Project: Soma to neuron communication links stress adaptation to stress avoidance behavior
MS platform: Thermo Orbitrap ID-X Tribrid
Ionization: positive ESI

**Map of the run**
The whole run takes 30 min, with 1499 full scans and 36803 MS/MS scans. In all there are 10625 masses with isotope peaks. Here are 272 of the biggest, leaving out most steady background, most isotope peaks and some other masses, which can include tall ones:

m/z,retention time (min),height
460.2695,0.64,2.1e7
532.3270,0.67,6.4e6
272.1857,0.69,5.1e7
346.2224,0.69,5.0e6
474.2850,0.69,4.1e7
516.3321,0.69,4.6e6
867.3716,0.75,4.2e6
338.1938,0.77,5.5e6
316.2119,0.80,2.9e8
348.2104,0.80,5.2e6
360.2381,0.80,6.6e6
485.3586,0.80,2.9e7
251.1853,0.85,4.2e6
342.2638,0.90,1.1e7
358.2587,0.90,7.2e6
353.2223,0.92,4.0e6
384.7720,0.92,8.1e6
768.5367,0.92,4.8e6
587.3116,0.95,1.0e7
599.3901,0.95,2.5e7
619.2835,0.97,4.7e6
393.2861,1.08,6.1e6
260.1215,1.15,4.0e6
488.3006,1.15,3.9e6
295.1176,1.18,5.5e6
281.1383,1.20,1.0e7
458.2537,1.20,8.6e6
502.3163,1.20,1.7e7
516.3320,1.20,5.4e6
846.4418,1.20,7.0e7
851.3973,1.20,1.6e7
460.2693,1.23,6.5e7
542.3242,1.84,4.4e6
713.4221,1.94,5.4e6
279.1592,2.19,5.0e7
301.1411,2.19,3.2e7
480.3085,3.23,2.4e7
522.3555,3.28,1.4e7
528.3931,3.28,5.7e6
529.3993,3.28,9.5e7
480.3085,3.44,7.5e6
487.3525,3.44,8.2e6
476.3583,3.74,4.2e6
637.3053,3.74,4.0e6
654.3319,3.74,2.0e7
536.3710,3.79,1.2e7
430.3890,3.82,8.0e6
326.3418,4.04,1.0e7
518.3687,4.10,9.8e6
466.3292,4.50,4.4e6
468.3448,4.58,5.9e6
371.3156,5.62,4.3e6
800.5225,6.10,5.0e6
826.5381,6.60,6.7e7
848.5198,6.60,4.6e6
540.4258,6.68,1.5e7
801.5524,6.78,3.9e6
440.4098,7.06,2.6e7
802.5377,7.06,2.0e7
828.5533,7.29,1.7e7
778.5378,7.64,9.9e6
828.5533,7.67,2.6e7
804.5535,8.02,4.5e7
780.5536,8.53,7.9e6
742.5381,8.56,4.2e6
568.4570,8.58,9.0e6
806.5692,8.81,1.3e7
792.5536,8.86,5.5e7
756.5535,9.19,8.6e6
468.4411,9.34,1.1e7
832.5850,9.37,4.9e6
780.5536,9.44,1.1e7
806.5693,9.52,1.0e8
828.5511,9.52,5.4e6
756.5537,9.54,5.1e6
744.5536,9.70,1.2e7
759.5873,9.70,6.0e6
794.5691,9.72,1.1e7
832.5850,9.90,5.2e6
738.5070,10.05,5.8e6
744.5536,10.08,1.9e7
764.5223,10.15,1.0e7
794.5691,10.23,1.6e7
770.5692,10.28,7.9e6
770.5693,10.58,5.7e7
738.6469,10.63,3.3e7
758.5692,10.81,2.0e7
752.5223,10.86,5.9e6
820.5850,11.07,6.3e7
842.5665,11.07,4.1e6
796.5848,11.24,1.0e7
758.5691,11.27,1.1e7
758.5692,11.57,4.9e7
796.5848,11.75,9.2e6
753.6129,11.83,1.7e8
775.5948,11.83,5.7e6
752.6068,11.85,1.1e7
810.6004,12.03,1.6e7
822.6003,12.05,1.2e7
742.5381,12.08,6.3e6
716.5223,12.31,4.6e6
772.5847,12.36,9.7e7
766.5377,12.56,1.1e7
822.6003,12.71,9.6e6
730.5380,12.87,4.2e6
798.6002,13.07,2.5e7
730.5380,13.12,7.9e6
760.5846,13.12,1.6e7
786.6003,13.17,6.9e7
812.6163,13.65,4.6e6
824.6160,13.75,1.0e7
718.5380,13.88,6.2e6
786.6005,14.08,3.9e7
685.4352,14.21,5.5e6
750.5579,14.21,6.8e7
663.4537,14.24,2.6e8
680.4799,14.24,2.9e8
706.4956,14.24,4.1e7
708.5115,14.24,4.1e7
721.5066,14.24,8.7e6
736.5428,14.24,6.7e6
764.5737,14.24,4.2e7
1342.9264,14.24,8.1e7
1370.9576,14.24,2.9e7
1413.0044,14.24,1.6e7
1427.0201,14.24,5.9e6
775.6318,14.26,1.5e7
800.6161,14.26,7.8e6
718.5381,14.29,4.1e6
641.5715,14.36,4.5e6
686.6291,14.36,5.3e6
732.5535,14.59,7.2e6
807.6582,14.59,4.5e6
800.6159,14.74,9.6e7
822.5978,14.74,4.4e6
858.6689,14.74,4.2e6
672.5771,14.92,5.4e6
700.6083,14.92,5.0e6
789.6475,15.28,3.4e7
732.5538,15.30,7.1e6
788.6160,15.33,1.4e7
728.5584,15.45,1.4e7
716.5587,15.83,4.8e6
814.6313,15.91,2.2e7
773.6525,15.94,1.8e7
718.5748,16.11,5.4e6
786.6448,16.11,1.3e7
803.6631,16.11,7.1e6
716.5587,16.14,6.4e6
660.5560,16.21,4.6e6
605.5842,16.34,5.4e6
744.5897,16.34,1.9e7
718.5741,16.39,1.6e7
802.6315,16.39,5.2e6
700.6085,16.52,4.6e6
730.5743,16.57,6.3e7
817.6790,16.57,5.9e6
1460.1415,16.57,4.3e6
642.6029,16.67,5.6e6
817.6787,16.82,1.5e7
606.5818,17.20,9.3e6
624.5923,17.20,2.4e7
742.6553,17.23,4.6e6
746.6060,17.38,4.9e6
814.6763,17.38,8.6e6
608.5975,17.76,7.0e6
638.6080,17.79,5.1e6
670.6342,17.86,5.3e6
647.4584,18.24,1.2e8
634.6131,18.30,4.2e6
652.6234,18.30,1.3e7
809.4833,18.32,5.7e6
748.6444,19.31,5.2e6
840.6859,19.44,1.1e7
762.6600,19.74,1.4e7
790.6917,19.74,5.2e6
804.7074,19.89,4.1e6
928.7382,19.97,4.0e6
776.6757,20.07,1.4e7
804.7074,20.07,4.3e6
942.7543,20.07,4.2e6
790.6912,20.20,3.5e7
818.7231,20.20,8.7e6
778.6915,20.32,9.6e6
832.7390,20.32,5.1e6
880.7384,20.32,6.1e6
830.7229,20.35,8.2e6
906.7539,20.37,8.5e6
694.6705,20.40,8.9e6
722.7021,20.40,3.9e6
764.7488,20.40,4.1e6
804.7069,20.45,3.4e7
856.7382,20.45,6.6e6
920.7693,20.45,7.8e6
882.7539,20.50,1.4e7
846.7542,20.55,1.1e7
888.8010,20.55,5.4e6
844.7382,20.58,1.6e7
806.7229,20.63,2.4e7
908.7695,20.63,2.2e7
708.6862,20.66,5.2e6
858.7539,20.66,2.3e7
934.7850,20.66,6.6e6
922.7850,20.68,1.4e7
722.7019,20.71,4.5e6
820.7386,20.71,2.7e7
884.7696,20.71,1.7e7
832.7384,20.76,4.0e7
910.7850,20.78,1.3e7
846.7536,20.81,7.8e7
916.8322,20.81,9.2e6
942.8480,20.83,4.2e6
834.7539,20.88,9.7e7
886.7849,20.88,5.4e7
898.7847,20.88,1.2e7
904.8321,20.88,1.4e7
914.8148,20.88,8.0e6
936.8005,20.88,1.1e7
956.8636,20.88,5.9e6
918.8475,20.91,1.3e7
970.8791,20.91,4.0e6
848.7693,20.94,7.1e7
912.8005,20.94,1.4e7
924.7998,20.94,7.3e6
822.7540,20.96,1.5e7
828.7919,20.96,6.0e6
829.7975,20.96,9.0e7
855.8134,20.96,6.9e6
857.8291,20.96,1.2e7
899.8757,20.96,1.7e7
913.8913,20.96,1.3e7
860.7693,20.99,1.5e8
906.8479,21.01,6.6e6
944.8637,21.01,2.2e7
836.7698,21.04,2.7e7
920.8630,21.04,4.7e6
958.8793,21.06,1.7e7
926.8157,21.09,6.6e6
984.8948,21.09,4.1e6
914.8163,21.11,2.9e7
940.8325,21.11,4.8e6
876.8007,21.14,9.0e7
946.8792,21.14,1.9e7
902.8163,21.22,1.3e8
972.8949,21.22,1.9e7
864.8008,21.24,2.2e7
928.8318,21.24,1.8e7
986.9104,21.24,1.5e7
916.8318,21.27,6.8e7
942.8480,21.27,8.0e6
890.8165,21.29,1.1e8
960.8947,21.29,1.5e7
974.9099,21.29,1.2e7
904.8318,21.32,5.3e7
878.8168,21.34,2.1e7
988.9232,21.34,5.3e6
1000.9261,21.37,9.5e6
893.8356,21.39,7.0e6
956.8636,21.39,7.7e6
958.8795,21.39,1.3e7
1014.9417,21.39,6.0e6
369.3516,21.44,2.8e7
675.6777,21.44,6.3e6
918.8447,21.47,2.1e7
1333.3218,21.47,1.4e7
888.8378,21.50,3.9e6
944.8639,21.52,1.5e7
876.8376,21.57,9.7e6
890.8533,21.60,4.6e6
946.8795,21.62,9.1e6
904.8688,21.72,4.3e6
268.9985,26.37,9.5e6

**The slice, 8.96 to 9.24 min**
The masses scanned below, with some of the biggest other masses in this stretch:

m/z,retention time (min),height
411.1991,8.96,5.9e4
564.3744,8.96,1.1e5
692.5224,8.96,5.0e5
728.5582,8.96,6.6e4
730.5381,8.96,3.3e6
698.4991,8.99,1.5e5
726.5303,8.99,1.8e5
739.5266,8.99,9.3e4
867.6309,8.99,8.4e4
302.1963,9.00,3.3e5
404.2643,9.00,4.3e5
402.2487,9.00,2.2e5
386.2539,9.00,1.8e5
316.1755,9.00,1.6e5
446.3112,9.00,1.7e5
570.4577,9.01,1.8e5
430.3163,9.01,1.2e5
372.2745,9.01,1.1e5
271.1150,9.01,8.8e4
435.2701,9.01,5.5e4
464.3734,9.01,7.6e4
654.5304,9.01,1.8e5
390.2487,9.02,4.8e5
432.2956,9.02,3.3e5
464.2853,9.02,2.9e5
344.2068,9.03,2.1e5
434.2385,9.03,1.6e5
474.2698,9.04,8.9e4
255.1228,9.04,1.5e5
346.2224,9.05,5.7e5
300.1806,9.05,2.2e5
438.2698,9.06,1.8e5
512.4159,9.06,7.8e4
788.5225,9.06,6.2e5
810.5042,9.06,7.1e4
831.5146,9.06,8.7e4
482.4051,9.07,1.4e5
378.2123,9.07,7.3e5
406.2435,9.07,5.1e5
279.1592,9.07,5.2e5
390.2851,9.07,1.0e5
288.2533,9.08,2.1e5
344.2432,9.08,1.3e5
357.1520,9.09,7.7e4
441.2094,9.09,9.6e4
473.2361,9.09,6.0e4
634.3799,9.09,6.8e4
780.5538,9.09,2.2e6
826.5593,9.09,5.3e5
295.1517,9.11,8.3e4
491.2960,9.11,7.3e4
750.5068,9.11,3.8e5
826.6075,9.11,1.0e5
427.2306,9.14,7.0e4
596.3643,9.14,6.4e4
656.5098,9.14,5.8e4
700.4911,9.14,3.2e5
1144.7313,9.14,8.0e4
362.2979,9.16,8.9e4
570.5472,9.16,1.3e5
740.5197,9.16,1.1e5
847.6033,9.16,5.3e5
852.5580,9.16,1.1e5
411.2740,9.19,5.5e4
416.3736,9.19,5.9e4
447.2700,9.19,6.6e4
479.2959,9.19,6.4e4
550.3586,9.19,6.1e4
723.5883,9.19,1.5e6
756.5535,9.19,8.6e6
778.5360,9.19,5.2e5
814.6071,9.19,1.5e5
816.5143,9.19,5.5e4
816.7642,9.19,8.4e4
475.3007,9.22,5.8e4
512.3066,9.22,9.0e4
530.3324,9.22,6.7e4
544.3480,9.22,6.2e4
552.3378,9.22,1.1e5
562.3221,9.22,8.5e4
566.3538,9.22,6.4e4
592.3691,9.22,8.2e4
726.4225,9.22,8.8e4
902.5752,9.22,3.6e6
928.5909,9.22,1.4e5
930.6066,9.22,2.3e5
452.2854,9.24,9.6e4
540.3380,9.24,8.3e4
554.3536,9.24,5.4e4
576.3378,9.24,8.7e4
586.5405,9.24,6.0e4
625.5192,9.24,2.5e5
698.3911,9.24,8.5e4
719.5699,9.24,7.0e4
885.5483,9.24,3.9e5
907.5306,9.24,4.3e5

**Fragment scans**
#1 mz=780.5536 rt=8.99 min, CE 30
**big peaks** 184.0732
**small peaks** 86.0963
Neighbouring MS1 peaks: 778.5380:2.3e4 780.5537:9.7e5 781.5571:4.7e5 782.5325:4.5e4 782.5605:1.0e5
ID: Ion C44H79NO8P+, likely [M+H]+ of C44H78NO8P; structure open. Confidence 1.00. Likely class: Glycerophospholipids.
Assigned peaks: 184.0732: C5H15NO4P+

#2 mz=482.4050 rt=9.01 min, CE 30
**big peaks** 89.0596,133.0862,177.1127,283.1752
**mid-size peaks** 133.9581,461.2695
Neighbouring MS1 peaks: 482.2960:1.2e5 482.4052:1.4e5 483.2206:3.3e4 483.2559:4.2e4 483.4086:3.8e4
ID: Ion C25H56NO7+, likely [M+NH4]+ of C25H52O7; structure open. Confidence 0.92. Likely class: Organooxygen compounds.
Assigned peaks: 283.1752: C12H27O7+
Possible structures for C25H52O7 [M+NH4]+ (probability): CCCCCCCCCCCCCOCCOCCOCCOCCOCCOCCO: 0.28 | CCCCCCCCCCCC(C)OCCOCCOCCOCCOCCOCCO (in silico): 0.06 | other: 0.66

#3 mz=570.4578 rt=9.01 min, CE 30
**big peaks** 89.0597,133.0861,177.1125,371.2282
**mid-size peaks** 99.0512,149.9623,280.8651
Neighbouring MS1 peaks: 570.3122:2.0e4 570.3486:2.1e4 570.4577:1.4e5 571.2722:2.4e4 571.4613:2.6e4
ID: Ion C29H64NO9+, likely [M+NH4]+ of C29H60O9; structure open. Confidence 0.93. Likely class: Organooxygen compounds.
Assigned peaks: 177.1125: C8H17O4+ | 133.0861: C6H13O3+ | 89.0597: C4H9O2+
Possible structures for C29H60O9 [M+NH4]+ (probability): CCCCCCCCCCCC(C)OCCOCCOCCOCCOCCOCCOCCOCCO: 0.26 | CCCCCCCCCCCCCOCCOCCOCCOCCOCCOCCOCCOCCO: 0.14 | CCCCCCCCCCC(CC)OCCOCCOCCOCCOCCOCCOCCOCCO (in silico): 0.04 | CCCCCCC(CCCCCC)OCCOCCOCCOCCOCCOCCOCCOCCO (in silico): 0.03 | other: 0.53

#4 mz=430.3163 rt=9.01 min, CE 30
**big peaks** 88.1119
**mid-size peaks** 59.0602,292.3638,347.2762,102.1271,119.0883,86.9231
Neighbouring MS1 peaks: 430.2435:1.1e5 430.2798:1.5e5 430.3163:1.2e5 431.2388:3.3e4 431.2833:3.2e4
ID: Fragments with one fitting formula: 88.1119 C5H14N+, 59.0602 C2H7N2+. The spectrum may be mixed.

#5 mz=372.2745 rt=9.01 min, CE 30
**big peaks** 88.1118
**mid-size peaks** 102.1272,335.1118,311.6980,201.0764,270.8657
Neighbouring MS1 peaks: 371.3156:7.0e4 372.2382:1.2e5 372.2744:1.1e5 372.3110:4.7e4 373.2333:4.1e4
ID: Composition C20H38NO5+; not identified further. Confidence 0.95.
Assigned peaks: 201.0764: C9H13O5+

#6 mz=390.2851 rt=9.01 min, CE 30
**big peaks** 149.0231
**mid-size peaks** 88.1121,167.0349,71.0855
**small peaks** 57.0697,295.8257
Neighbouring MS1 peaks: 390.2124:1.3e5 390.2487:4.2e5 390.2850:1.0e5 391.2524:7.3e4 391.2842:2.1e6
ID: Composition C20H40NO6+; not identified further. This ion alone may not settle the call. Confidence 0.92.
Assigned peaks: 149.0231: C8H5O3+ | 88.1121: C5H14N+ | 71.0855: C5H11+ | 57.0697: C4H9+

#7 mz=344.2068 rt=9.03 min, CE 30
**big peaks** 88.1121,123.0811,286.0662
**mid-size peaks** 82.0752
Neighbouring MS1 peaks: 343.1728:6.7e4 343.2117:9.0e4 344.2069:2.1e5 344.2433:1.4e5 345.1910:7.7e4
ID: Composition C17H30NO6+; not identified further. This ion alone may not settle the call. Confidence 0.90.
Assigned peaks: 123.0811: C8H11O+ | 88.1121: C5H14N+

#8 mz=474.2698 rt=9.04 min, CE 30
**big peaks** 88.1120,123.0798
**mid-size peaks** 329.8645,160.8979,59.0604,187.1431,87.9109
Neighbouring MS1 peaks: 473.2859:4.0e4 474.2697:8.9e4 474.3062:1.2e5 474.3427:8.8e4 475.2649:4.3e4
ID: Fragments with one fitting formula: 123.0798 C8H11O+, 88.1120 C5H14N+, 59.0604 C2H7N2+. The spectrum may be mixed.

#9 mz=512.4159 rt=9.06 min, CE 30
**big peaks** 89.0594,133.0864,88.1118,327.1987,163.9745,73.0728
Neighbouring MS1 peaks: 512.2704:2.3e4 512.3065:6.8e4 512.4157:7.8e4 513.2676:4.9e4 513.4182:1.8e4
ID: Composition C26H58NO8+; not identified further. Confidence 0.99. Likely class: Organooxygen compounds.
Assigned peaks: 133.0864: C6H13O3+ | 89.0594: C4H9O2+

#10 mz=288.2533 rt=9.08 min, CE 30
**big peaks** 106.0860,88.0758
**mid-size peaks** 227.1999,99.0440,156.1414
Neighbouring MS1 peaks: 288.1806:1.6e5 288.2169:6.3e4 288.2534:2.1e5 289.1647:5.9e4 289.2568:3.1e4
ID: Lauryl diethanolamide, CCCCCCCCCCCC(=O)N(CCO)CCO or a close isomer (C16H33NO3, [M+H]+). Confidence 0.98. Likely class: Fatty Acyls.
Assigned peaks: 227.1999: C14H27O2+ | 106.0860: C4H12NO2+ | 99.0440: C5H7O2+ | 88.0758: C4H10NO+
Possible structures for C16H33NO3 [M+H]+ (probability): Lauryl diethanolamide, CCCCCCCCCCCC(=O)N(CCO)CCO: 0.16 | other: 0.84

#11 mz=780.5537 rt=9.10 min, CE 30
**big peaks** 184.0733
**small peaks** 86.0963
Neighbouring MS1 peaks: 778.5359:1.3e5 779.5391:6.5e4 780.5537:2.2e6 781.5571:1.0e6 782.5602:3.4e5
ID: Ion C44H79NO8P+, likely [M+H]+ of C44H78NO8P; structure open. Confidence 1.00. Likely class: Glycerophospholipids.
Assigned peaks: 184.0733: C5H15NO4P+

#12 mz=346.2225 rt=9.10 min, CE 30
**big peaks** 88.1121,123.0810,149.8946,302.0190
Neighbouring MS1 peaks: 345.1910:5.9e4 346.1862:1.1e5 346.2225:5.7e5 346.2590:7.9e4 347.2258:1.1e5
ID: Tentative composition C17H32NO6+. Confidence 0.54.
Assigned peaks: 123.0810: C8H11O+ | 88.1121: C5H14N+

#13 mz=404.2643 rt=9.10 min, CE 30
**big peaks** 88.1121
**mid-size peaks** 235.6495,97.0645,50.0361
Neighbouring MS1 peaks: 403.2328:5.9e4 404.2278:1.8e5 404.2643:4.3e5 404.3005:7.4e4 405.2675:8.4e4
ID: Tentative composition C20H38NO7+. Confidence 0.81.
Assigned peaks: 97.0645: C6H9O+ | 88.1121: C5H14N+

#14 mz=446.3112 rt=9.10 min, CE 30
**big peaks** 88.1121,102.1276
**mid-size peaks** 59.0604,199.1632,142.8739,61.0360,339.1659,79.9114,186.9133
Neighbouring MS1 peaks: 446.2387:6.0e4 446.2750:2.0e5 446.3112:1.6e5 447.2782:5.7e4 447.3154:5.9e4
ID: Fragments with one fitting formula: 102.1276 C6H16N+, 88.1121 C5H14N+, 59.0604 C2H7N2+. Tentative formulas, best first: C23H44NO7+, score 0.14. The spectrum may be mixed.

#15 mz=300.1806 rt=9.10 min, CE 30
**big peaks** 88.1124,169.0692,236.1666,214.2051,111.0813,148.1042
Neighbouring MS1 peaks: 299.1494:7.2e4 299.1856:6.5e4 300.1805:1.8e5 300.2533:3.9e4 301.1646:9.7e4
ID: Tentative composition C15H26NO5+. This scan alone may not settle the call.

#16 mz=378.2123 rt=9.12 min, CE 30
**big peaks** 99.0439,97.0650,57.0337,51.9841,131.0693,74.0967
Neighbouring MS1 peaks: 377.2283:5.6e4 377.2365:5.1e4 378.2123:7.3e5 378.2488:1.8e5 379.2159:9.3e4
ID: Composition C17H32NO8+; not identified further. This scan alone may not settle the call. Confidence 0.96.
Assigned peaks: 131.0693: C6H11O3+ | 99.0439: C5H7O2+ | 97.0650: C6H9O+ | 57.0337: C3H5O+

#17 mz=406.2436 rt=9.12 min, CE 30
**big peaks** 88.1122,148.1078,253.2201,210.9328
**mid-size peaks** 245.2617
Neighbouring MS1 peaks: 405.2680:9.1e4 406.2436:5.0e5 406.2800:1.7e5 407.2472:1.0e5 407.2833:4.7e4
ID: Tentative composition C19H36NO8+. This scan alone may not settle the call.

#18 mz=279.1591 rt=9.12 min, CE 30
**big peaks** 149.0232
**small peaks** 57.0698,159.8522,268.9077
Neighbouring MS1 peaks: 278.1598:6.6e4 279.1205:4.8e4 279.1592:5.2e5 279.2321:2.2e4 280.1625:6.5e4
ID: Ion C16H23O4+, likely [M+H]+ of C16H22O4; structure open. Confidence 0.80. Likely class: Benzene and substituted derivatives.
Assigned peaks: 149.0232: C8H5O3+ | 57.0698: C4H9+
Possible structures for C16H22O4 [M+H]+ (probability): Dibutyl phthalate, CCCCOC(=O)c1ccccc1C(=O)OCCCC: 0.32 | Diisobutyl phthalate, CC(C)COC(=O)c1ccccc1C(=O)OCC(C)C: 0.16 | Octyl hydrogen phthalate, CCCCCCCCOC(=O)c1ccccc1C(=O)O: 0.03 | other: 0.49

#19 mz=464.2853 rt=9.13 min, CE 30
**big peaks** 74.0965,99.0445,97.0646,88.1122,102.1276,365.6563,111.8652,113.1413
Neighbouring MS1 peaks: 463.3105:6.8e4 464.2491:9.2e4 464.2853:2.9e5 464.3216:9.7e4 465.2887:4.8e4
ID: Tentative composition C22H42NO9+. This ion alone may not settle the call. Confidence 0.60.
Assigned peaks: 102.1276: C6H16N+ | 99.0445: C5H7O2+ | 97.0646: C6H9O+ | 88.1122: C5H14N+ | 74.0965: C4H12N+

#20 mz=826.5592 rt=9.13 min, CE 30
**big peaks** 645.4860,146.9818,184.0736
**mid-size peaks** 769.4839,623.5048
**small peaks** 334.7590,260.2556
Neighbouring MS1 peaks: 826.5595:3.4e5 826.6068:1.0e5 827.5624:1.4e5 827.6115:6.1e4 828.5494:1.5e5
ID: Tentative composition C45H81NO10P+. Confidence 0.72. Likely class: Glycerophospholipids. This scan alone may not settle the call.
Assigned peaks: 623.5048: C44H65NO+• | 184.0736: C5H15NO4P+
Possible structures for C45H80NO10P [M+H]+ (probability): CCCCCCCCCCCCCCCCC(=O)OCC(COP(=O)([O-])OCC[N+](C)(C)C)OC(=O)CCCC=CCC1C=CC(=O)C1C=CC(O)CCCCC: 0.08 | CCCCCCCCCCCCCCCCC(=O)OC(COC(=O)CCCC=CCC1C=CC(=O)C1C=CC(O)CCCCC)COP(=O)([O-])OCC[N+](C)(C)C: 0.04 | other: 0.88

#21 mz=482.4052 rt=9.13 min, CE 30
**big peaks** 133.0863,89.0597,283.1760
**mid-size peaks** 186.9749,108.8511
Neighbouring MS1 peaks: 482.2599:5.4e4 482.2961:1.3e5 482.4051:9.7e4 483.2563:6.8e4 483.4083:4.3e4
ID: Ion C25H56NO7+, likely [M+NH4]+ of C25H52O7; structure open. Confidence 0.87. Likely class: Organooxygen compounds. This scan alone may not settle the call. The spectrum may be mixed.
Possible structures for C25H52O7 [M+NH4]+ (probability): CCCCCCCCCCCCCOCCOCCOCCOCCOCCOCCO: 0.25 | CCCCCCCCCCCC(C)OCCOCCOCCOCCOCCOCCO (in silico): 0.05 | other: 0.70

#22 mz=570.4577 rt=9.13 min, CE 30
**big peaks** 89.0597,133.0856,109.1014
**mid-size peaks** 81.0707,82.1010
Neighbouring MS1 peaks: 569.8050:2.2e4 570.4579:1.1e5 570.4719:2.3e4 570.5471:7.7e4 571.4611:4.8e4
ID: Ion C29H64NO9+, likely [M+NH4]+ of C29H60O9; structure open. Confidence 0.86. Likely class: Organooxygen compounds. This scan alone may not settle the call. The spectrum may be mixed.
Assigned peaks: 133.0856: C6H13O3+ | 109.1014: C8H13+ | 89.0597: C4H9O2+ | 81.0707: C6H9+
Possible structures for C29H60O9 [M+NH4]+ (probability): CCCCCCCCCCCCCOCCOCCOCCOCCOCCOCCOCCOCCO: 0.29 | CC(C)CCCCCCCCCCOCCOCCOCCOCCOCCOCCOCCOCCO: 0.04 | CCCCCCCCCCCCOCC(C)OCCOCCOCCOCCOCCOCCOCCO: 0.03 | other: 0.64

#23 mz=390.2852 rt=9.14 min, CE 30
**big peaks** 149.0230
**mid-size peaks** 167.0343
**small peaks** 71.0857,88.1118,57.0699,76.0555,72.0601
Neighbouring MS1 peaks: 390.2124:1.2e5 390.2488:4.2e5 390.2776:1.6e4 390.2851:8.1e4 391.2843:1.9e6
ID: Tentative composition C20H40NO6+. This ion alone may not settle the call. Confidence 0.78. The spectrum may be mixed.
Assigned peaks: 167.0343: C8H7O4+ | 149.0230: C8H5O3+ | 88.1118: C5H14N+ | 71.0857: C5H11+ | 57.0699: C4H9+

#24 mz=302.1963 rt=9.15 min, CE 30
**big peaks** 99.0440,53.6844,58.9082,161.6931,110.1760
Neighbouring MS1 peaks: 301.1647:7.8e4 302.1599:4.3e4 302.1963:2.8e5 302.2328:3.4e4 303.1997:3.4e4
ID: Tentative composition C15H28NO5+. This scan alone may not settle the call. Much of the strong signal is not assigned to this ion.

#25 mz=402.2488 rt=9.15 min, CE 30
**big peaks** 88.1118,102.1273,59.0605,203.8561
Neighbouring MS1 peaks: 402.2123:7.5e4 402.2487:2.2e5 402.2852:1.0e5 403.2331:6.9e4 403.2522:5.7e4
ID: Tentative composition C20H36NO7+. This scan alone may not settle the call. Confidence 0.76. The spectrum may be mixed.
Assigned peaks: 102.1273: C6H16N+ | 88.1118: C5H14N+

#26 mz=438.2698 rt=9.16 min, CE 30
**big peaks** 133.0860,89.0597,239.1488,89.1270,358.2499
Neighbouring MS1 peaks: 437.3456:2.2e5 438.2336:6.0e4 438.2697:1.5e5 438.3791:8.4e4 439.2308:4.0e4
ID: Tentative composition C20H40NO9+. This spectrum alone may not be enough to confirm it. Confidence 0.76. The spectrum may be mixed.
Assigned peaks: 239.1488: C10H23O6+ | 133.0860: C6H13O3+ | 89.0597: C4H9O2+

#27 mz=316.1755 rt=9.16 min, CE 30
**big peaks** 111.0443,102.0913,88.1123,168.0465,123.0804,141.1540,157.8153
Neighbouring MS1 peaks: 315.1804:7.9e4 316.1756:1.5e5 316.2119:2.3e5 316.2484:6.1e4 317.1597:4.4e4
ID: Tentative composition C15H26NO6+. This scan alone may not settle the call. Confidence 0.87. The spectrum may be mixed.
Assigned peaks: 123.0804: C8H11O+ | 111.0443: C6H7O2+ | 102.0913: C5H12NO+ | 88.1123: C5H14N+

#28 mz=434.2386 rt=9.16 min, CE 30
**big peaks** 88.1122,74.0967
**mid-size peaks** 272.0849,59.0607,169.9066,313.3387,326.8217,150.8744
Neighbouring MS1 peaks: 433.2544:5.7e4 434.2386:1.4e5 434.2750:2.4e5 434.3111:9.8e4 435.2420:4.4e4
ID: Fragments with one fitting formula: 88.1122 C5H14N+, 74.0967 C4H12N+, 59.0607 C2H7N2+. The spectrum may be mixed.

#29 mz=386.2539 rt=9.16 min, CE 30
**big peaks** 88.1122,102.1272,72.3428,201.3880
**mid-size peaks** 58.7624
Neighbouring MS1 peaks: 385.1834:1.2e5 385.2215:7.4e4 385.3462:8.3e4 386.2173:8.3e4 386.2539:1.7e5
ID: Tentative composition C20H36NO6+. This scan alone may not settle the call. Confidence 0.88. The spectrum may be mixed.
Assigned peaks: 102.1272: C6H16N+ | 88.1122: C5H14N+

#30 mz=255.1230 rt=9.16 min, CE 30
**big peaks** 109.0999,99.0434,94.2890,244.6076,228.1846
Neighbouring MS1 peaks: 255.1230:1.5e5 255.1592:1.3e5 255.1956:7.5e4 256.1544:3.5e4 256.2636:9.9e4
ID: Tentative composition C13H19O5+. This ion alone may not settle the call. Much of the strong signal is not assigned to this ion. The spectrum may be mixed.

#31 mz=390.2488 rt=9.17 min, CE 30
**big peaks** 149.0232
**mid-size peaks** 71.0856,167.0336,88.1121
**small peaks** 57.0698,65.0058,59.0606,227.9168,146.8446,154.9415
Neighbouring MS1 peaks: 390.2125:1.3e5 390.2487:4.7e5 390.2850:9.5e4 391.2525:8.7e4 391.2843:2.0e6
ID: Fragments with one fitting formula: 88.1121 C5H14N+, 71.0856 C5H11+, 59.0606 C2H7N2+, 57.0698 C4H9+.

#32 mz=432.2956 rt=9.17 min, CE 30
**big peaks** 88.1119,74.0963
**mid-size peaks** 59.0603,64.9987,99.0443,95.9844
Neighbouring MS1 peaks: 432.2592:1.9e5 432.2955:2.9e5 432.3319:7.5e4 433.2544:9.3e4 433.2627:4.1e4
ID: Fragments with one fitting formula: 99.0443 C5H7O2+, 88.1119 C5H14N+, 74.0963 C4H12N+. Tentative formulas, best first: C22H42NO7+, score 0.63. The spectrum may be mixed.

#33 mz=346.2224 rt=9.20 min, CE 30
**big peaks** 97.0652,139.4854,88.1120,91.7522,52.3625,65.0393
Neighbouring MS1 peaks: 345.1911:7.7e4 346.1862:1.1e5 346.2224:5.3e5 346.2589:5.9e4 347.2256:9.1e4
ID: Composition C17H32NO6+; not identified further. Confidence 0.90.
Assigned peaks: 97.0652: C6H9O+ | 88.1120: C5H14N+ | 65.0393: C5H5+

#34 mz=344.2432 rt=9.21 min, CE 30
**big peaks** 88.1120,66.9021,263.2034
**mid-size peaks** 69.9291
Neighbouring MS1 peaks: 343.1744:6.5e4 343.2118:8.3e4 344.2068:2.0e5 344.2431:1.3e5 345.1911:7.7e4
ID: Tentative composition C18H34NO5+. Confidence 0.65. The spectrum may be mixed.
Assigned peaks: 88.1120: C5H14N+

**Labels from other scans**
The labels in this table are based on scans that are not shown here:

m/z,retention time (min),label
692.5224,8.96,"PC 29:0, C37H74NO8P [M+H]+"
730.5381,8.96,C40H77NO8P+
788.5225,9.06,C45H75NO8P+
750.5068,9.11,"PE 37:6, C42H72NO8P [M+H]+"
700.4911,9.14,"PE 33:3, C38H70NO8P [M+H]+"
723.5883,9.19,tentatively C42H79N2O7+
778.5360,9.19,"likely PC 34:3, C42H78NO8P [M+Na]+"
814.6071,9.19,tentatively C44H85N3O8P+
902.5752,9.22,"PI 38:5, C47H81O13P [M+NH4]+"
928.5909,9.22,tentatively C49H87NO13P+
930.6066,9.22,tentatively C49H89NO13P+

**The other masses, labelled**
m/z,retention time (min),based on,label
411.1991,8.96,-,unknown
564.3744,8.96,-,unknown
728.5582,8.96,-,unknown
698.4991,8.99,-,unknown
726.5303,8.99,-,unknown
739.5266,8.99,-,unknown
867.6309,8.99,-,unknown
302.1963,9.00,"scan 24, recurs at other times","tentatively C15H28NO5+ (the spectrum may be mixed) (perhaps background, or a peak's tail)"
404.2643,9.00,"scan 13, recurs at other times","tentatively C20H38NO7+ (perhaps background, or a peak's tail)"
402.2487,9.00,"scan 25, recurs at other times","tentatively C20H36NO7+ (the spectrum may be mixed) (perhaps background, or a peak's tail)"
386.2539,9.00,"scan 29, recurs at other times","tentatively C20H36NO6+ (the spectrum may be mixed) (perhaps background, or a peak's tail)"
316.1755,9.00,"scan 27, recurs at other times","tentatively C15H26NO6+ (the spectrum may be mixed) (perhaps background, or a peak's tail)"
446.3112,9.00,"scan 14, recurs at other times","unknown (perhaps background, or a peak's tail)"
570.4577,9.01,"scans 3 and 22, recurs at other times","probably C29H60O9 [M+NH4]+ (perhaps background, or a peak's tail)"
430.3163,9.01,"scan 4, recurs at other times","unknown (perhaps background, or a peak's tail)"
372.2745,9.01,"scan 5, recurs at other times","C20H38NO5+ (perhaps background, or a peak's tail)"
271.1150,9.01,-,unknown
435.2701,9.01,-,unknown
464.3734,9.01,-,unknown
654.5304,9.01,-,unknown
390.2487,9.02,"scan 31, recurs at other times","unknown (perhaps background, or a peak's tail)"
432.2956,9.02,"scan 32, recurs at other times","unknown (perhaps background, or a peak's tail)"
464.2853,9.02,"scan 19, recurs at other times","tentatively C22H42NO9+ (perhaps background, or a peak's tail)"
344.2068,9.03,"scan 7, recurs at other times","probably C17H30NO6+ (perhaps background, or a peak's tail)"
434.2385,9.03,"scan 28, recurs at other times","unknown (perhaps background, or a peak's tail)"
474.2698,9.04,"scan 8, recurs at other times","unknown (perhaps background, or a peak's tail)"
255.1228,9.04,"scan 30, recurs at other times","tentatively C13H19O5+ (the spectrum may be mixed) (perhaps background, or a peak's tail)"
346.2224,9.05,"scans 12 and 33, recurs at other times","tentatively C17H32NO6+ (perhaps background, or a peak's tail)"
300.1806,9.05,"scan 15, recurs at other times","tentatively C15H26NO5+ (perhaps background, or a peak's tail)"
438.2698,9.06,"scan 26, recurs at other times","tentatively C20H40NO9+ (the spectrum may be mixed) (perhaps background, or a peak's tail)"
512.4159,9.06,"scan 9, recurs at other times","C26H58NO8+ (perhaps background, or a peak's tail)"
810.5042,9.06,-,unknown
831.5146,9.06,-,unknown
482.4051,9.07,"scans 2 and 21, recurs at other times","probably C25H52O7 [M+NH4]+ (perhaps background, or a peak's tail)"
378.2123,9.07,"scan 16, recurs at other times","probably C17H32NO8+ (perhaps background, or a peak's tail)"
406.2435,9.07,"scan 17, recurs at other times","tentatively C19H36NO8+ (perhaps background, or a peak's tail)"
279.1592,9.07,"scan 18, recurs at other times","probably C16H22O4 [M+H]+ (perhaps background, or a peak's tail)"
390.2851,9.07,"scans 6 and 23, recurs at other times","probably C20H40NO6+ (perhaps background, or a peak's tail)"
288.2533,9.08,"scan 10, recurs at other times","Lauryl diethanolamide or an isomer, C16H33NO3 [M+H]+, usually a lab contaminant (perhaps background, or a peak's tail)"
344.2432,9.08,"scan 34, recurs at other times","tentatively C18H34NO5+ (the spectrum may be mixed) (perhaps background, or a peak's tail)"
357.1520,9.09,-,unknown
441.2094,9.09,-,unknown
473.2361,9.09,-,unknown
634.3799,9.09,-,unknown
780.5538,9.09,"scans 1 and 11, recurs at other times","probably C44H78NO8P [M+H]+ (perhaps background, or a peak's tail)"
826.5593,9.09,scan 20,tentatively C45H81NO10P+
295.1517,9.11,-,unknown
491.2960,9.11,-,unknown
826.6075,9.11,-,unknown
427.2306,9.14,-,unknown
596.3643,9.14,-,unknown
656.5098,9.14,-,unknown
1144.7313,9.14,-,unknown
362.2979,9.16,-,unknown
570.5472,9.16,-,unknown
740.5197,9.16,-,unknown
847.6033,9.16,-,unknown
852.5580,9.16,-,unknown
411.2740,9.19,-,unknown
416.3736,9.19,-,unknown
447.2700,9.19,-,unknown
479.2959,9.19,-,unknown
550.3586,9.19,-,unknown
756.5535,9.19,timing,probably [M+H]+ of the molecule that gives 778.5360 (likely PC 34:3)
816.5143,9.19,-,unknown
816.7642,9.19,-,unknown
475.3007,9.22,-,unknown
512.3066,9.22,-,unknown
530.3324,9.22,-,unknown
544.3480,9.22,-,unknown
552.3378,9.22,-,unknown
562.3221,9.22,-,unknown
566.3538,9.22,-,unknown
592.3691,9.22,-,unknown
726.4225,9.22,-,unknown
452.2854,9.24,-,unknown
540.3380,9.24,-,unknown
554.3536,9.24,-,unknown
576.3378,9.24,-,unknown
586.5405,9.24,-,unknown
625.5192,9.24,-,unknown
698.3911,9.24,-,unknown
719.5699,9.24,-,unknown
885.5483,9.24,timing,probably [M+H]+ of the molecule that gives 902.5752 (PI 38:5)
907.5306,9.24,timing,probably [M+Na]+ of the molecule that gives 902.5752 (PI 38:5)

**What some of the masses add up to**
- At 9.19 min, 2 masses probably come from one molecule, likely PC 34:3 (C42H78NO8P): 778.5360 [M+Na]+ and 756.5535 [M+H]+.
- At 9.22 min, 3 masses probably come from one molecule, PI 38:5 (C47H81O13P): 902.5752 [M+NH4]+, 885.5483 [M+H]+ and 907.5306 [M+Na]+.